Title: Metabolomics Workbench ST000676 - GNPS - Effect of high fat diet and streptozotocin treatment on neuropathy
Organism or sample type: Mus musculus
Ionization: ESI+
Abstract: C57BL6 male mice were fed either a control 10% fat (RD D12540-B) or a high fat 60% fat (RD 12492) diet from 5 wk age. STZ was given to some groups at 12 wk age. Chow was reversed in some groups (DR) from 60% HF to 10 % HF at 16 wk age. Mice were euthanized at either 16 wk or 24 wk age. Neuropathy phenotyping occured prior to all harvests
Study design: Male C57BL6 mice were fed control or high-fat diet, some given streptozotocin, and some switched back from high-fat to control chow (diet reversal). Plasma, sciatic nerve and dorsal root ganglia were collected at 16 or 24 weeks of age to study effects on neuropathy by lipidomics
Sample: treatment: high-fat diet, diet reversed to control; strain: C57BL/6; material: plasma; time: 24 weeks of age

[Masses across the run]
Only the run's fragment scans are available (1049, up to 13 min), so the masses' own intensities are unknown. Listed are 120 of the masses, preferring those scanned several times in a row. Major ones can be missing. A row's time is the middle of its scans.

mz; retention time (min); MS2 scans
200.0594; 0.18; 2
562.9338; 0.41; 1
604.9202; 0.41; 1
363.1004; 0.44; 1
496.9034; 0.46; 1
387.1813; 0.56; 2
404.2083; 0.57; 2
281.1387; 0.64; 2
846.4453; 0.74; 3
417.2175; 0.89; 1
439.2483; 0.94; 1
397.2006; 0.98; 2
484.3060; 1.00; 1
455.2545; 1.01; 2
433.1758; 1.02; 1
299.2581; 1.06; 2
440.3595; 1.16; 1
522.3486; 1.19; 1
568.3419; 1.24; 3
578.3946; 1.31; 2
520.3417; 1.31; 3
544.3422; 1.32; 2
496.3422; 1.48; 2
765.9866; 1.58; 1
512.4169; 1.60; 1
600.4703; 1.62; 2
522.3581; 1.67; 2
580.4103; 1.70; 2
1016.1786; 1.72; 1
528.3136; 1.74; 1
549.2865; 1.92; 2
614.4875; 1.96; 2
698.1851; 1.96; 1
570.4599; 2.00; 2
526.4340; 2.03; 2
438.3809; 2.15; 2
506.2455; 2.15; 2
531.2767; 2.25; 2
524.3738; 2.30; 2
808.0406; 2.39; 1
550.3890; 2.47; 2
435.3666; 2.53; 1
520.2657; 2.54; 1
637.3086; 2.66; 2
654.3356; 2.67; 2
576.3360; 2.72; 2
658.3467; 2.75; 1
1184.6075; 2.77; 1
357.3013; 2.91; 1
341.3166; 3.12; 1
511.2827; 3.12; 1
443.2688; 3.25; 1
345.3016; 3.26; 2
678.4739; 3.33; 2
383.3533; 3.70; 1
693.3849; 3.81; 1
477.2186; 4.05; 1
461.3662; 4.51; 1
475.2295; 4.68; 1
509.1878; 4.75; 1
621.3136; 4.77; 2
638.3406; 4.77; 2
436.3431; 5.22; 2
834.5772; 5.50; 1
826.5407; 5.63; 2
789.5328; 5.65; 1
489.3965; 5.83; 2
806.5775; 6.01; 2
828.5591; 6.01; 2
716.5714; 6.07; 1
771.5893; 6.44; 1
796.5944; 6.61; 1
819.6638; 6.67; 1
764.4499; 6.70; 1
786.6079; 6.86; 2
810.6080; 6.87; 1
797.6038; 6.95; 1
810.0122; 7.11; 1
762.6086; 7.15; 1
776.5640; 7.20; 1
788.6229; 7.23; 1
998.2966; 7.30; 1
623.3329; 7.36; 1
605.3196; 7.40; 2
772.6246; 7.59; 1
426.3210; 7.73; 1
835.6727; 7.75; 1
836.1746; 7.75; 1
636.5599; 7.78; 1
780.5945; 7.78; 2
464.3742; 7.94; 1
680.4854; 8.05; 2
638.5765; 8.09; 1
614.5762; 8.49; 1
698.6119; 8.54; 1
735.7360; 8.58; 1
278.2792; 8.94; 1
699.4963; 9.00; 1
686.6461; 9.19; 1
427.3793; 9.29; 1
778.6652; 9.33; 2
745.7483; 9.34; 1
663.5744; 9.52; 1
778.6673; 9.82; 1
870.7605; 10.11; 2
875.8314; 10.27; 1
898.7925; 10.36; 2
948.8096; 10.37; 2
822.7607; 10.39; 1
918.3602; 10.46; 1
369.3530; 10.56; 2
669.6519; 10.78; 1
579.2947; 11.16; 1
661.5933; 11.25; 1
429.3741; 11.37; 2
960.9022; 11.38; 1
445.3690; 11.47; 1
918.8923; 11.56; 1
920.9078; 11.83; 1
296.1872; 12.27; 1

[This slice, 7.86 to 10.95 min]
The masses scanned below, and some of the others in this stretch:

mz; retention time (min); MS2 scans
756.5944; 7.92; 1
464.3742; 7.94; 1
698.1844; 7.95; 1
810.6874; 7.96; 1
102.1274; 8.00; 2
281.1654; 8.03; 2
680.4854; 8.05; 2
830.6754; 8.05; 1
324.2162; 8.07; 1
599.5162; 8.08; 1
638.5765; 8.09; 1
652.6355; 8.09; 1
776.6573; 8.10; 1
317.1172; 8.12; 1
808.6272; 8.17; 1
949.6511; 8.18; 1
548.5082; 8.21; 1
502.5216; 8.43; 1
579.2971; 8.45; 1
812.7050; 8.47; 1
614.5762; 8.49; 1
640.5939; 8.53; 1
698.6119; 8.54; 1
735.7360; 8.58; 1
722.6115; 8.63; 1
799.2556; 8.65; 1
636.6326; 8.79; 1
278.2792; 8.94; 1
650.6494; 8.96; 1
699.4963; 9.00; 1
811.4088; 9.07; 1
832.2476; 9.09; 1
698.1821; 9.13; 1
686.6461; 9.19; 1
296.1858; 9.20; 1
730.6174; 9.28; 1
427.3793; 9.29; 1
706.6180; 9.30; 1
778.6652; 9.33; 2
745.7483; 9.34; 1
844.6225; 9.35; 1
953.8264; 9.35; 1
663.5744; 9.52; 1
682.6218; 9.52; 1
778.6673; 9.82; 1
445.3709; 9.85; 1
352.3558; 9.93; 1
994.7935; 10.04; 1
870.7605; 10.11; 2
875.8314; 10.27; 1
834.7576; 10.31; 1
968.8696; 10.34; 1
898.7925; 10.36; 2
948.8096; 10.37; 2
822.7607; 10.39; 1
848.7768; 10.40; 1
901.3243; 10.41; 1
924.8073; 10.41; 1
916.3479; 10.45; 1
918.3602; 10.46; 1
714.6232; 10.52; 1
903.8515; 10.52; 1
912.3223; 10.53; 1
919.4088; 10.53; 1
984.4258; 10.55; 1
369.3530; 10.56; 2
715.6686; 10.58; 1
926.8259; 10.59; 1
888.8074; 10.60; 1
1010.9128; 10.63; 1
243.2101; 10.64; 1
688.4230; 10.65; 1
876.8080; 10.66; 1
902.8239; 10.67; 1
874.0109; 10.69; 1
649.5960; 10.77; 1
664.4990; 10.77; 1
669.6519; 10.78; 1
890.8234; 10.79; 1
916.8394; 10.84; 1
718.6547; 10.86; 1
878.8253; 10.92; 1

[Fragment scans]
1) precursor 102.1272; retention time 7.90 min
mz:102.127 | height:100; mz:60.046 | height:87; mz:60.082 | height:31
Ion C6H16N+, likely [M+H]+ of C6H15N; structure open.

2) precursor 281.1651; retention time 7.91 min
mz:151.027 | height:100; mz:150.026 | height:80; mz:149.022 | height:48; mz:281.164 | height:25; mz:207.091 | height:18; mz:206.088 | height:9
Ion formula probably C16H23O4+. The selected precursor is its M+2 isotope peak.

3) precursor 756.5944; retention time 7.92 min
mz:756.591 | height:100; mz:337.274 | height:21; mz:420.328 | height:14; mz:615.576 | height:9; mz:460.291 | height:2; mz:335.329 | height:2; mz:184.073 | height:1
Ion formula C43H83NO7P+; adduct and structure open.

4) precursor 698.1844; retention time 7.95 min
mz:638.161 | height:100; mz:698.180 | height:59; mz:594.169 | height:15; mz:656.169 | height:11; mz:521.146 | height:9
Neutral losses: C2H2O to 656.169, C2H4O2 to 638.161.

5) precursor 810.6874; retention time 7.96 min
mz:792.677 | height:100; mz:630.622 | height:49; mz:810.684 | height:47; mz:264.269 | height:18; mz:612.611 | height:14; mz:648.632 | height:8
Tentatively the lipid HexCer 42:2;O2 (C48H91NO8, [M+H]+). (p = 0.55)

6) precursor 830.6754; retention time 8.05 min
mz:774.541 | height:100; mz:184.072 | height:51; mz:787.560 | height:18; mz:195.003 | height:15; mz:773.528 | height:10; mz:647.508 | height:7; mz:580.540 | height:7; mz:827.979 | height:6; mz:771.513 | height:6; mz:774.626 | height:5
Ion formula probably C47H93NO8P+. A better scan would help confirm this.

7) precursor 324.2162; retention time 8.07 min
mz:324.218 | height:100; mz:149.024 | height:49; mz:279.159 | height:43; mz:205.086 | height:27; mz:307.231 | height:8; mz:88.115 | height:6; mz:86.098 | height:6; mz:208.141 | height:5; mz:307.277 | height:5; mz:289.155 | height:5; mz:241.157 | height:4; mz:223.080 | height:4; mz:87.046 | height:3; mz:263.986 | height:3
Ion formula probably C18H30NO4+. A better scan would help confirm this. (p = 0.83)

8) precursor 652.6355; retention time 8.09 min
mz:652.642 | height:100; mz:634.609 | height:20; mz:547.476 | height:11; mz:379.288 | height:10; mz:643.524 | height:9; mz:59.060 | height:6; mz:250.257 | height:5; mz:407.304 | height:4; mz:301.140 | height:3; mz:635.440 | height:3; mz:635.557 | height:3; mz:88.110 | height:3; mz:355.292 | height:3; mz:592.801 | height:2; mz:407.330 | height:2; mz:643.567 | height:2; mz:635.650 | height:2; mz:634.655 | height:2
By mass alone: 88.110 C5H14N+, 59.060 C2H7N2+.

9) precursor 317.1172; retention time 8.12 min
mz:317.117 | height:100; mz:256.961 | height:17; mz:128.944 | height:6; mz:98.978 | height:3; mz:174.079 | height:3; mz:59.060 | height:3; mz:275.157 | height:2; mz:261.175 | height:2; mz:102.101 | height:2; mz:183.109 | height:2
Ion formula C16H22KO4+; adduct and structure open. This ion alone may not settle the call.

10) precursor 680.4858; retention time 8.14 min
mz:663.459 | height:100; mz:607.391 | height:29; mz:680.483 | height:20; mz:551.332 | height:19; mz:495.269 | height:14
Ion formula C42H67NO4P+; adduct and structure open.

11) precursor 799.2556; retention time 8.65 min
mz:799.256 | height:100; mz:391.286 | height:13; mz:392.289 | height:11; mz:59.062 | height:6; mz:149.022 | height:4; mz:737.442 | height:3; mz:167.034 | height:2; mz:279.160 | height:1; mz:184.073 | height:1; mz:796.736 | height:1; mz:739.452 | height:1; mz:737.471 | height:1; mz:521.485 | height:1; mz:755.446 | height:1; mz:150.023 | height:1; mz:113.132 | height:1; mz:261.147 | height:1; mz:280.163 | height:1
By mass alone: 113.132 C8H17+, 59.062 C2H7N2+.

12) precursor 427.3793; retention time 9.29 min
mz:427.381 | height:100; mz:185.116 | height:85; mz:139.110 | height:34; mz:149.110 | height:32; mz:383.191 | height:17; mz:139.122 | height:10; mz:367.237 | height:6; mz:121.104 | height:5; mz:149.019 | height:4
Ion formula probably C26H51O4+.

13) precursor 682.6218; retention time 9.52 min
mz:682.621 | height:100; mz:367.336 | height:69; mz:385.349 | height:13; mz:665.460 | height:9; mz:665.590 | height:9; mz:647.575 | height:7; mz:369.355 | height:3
Neutral losses: NH3 to 665.590, H2O + NH3 to 647.575.

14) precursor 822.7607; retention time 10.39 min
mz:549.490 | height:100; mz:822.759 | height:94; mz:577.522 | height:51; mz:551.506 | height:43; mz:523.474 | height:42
triacylglycerol; TG 48:1; C51H96O6; [M+NH4]+.

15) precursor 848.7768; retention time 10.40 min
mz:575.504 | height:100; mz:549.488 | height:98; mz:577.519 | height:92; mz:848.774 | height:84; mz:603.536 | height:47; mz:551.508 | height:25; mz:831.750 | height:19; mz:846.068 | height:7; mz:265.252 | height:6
Lipid: TG 50:2 (C53H98O6, [M+NH4]+).

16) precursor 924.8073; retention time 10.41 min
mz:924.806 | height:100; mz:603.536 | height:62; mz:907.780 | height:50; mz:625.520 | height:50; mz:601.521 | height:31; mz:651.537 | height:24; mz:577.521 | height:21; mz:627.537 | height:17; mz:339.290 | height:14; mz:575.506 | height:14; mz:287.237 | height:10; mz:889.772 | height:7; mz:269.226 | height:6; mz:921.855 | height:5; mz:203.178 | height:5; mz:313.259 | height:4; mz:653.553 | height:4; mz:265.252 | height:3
Level 3: TG 56:6 | C59H102O6 | [M+NH4]+.

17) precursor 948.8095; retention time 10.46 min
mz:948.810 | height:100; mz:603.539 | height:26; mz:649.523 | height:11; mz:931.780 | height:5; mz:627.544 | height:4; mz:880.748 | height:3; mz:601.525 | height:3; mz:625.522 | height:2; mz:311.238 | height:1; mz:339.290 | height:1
Lipid: TG 58:8 (C61H102O6, [M+NH4]+). Only the total of carbons and double bonds is known.

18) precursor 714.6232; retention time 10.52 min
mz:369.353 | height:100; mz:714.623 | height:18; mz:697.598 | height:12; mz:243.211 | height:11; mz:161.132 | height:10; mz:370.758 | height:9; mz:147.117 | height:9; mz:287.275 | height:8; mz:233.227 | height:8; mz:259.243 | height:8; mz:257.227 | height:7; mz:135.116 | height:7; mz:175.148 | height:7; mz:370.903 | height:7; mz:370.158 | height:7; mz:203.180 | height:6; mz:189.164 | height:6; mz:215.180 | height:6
[M+NH4]+ of CE 22:6, C49H76O2 (rule-based lipid annotation).

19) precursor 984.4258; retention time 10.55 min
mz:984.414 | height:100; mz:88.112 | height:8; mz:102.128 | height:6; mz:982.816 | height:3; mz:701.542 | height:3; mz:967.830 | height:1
By mass alone: 102.128 C6H16N+, 88.112 C5H14N+.

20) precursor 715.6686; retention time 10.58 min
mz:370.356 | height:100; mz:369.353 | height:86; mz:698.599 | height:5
Candidate ion formulas, none certain: C47H87O4+, score 0.09.

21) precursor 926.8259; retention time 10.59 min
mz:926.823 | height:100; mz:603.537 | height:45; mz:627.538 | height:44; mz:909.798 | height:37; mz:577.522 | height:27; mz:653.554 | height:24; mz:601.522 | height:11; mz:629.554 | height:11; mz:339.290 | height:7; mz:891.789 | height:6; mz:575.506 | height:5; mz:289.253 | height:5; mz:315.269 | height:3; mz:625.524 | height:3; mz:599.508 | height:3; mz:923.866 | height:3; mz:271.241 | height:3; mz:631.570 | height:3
triacylglycerol; TG 56:5; C59H104O6; [M+NH4]+.

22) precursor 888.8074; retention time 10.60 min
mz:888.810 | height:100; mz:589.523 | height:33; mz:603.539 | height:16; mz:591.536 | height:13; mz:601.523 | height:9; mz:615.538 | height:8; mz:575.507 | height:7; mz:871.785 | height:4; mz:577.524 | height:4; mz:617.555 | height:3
Level 3: TG 53:3 | C56H102O6 | [M+NH4]+.

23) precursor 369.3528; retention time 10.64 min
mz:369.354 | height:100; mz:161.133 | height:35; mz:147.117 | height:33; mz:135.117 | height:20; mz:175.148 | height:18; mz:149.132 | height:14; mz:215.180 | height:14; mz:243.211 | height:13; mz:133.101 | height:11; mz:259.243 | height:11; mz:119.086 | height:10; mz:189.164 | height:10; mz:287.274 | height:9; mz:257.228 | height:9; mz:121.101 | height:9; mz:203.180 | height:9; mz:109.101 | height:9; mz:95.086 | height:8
Ion formula C27H45+; adduct and structure open. (p = 1.00) Likely class: Steroids and steroid derivatives.

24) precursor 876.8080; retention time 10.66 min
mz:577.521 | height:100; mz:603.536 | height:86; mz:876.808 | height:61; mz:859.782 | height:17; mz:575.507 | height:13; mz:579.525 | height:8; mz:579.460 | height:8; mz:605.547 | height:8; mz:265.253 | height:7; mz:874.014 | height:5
triacylglycerol; TG 52:2; C55H102O6; [M+NH4]+.

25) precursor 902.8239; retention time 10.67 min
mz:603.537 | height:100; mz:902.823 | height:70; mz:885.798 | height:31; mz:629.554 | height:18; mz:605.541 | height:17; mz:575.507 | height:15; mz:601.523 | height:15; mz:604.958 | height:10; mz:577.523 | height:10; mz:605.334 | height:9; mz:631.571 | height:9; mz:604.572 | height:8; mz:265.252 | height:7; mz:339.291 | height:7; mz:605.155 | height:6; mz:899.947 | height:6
Level 3: TG 54:3 | C57H104O6 | [M+NH4]+.

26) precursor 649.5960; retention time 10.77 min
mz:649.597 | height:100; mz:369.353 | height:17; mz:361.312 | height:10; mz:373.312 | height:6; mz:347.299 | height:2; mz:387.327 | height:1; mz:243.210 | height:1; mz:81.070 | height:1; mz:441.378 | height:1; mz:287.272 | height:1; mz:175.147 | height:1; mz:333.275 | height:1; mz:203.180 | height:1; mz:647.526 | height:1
Tentatively the lipid CE 18:2 (C45H76O2, [M+H]+). (p = 0.56)

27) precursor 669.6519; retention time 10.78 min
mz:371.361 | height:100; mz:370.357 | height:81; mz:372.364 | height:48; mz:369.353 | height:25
Candidate ion formulas, none certain: C41H85N2O4+, score 0.10.

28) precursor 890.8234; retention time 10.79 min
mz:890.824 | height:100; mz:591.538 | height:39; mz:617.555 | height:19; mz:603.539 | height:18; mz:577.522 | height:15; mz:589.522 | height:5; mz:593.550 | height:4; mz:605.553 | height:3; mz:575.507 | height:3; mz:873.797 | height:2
[M+NH4]+ of TG 53:2, C56H104O6 (rule-based lipid annotation).

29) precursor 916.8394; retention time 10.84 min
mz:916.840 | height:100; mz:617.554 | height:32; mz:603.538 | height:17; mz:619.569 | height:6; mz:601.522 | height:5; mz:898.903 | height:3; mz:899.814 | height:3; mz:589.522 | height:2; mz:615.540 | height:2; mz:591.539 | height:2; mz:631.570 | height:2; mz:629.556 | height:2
Level 3: TG 55:3 | C58H106O6 | [M+NH4]+.

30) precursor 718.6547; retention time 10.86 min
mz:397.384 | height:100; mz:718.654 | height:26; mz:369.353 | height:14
Tentatively SE 29:1/20:4, CCC=CCC=CCC=CCC=CCCCCCCC(=O)OC1CCC2(C)C(=CCC3C2CCC2(C)C(C(C)CCC(CC)C(C)C)CCC32)C1 or a related isomer (C49H80O2, [M+NH4]+). (p = 0.62) Likely class: Steroids and steroid derivatives.

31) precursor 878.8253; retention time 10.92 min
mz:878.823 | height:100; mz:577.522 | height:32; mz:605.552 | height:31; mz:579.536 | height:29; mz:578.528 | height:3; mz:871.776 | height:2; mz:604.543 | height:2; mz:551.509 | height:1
triacylglycerol; TG 52:1; C55H104O6; [M+NH4]+.

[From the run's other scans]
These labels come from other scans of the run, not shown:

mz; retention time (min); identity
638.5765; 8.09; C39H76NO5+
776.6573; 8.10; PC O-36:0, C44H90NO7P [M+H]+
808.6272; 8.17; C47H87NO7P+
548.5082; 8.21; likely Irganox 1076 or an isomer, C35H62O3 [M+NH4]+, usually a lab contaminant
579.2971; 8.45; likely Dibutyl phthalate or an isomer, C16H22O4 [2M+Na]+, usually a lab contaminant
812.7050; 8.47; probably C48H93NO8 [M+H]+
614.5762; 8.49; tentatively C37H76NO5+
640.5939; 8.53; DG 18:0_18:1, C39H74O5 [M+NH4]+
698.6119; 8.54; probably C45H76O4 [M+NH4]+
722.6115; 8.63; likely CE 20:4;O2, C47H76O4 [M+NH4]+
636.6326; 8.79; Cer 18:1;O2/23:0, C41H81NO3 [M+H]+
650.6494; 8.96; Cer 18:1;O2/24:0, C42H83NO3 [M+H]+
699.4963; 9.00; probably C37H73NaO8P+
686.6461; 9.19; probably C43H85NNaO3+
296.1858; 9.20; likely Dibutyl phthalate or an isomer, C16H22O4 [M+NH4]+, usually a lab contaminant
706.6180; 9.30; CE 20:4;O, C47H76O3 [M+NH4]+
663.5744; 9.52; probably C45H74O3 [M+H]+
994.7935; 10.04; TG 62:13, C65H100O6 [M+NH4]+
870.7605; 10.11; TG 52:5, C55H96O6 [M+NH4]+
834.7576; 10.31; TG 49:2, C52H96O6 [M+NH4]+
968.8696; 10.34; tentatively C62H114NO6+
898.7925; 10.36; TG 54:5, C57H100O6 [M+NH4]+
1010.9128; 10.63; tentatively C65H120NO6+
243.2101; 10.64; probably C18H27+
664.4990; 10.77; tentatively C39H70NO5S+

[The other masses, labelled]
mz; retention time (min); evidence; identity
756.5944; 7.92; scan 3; probably C43H83NO7P+
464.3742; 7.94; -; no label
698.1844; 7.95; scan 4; no label
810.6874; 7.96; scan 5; tentatively HexCer 42:2;O2, C48H91NO8 [M+H]+
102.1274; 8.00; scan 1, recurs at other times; probably C6H15N [M+H]+ (perhaps background, or a peak's tail)
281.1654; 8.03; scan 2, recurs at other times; perhaps an isotope peak of C16H23O4+ (perhaps background, or a peak's tail)
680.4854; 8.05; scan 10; probably C42H67NO4P+
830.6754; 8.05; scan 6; tentatively C47H93NO8P+
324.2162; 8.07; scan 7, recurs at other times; tentatively C18H30NO4+ (perhaps background, or a peak's tail)
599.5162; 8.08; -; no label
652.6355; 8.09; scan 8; no label
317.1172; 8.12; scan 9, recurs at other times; probably C16H22KO4+ (perhaps background, or a peak's tail)
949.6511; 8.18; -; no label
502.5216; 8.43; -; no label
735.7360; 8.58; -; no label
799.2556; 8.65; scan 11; no label
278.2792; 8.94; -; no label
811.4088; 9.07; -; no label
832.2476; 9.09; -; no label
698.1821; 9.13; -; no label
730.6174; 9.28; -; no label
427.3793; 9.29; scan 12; tentatively C26H51O4+
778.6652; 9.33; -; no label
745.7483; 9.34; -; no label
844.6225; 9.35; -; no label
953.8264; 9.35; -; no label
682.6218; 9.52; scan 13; no label
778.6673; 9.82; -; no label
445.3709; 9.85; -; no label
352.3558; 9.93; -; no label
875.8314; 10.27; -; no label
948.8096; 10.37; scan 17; TG 58:8, C61H102O6 [M+NH4]+
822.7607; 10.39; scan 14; TG 48:1, C51H96O6 [M+NH4]+
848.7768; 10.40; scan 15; TG 50:2, C53H98O6 [M+NH4]+
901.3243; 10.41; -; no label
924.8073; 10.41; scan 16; TG 56:6, C59H102O6 [M+NH4]+
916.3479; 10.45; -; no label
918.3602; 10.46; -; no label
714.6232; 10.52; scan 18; CE 22:6, C49H76O2 [M+NH4]+
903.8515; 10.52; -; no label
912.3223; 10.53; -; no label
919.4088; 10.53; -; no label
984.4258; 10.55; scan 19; no label
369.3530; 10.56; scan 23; C27H45+
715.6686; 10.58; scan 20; no label
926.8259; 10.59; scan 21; TG 56:5, C59H104O6 [M+NH4]+
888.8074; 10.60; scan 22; TG 53:3, C56H102O6 [M+NH4]+
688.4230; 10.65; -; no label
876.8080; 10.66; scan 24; TG 52:2, C55H102O6 [M+NH4]+
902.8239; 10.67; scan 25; TG 54:3, C57H104O6 [M+NH4]+
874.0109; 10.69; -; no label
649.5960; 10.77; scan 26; tentatively CE 18:2, C45H76O2 [M+H]+
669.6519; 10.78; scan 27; no label
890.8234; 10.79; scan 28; TG 53:2, C56H104O6 [M+NH4]+
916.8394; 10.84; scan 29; TG 55:3, C58H106O6 [M+NH4]+
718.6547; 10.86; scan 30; tentatively SE 29:1/20:4 or an isomer, C49H80O2 [M+NH4]+
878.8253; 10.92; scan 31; TG 52:1, C55H104O6 [M+NH4]+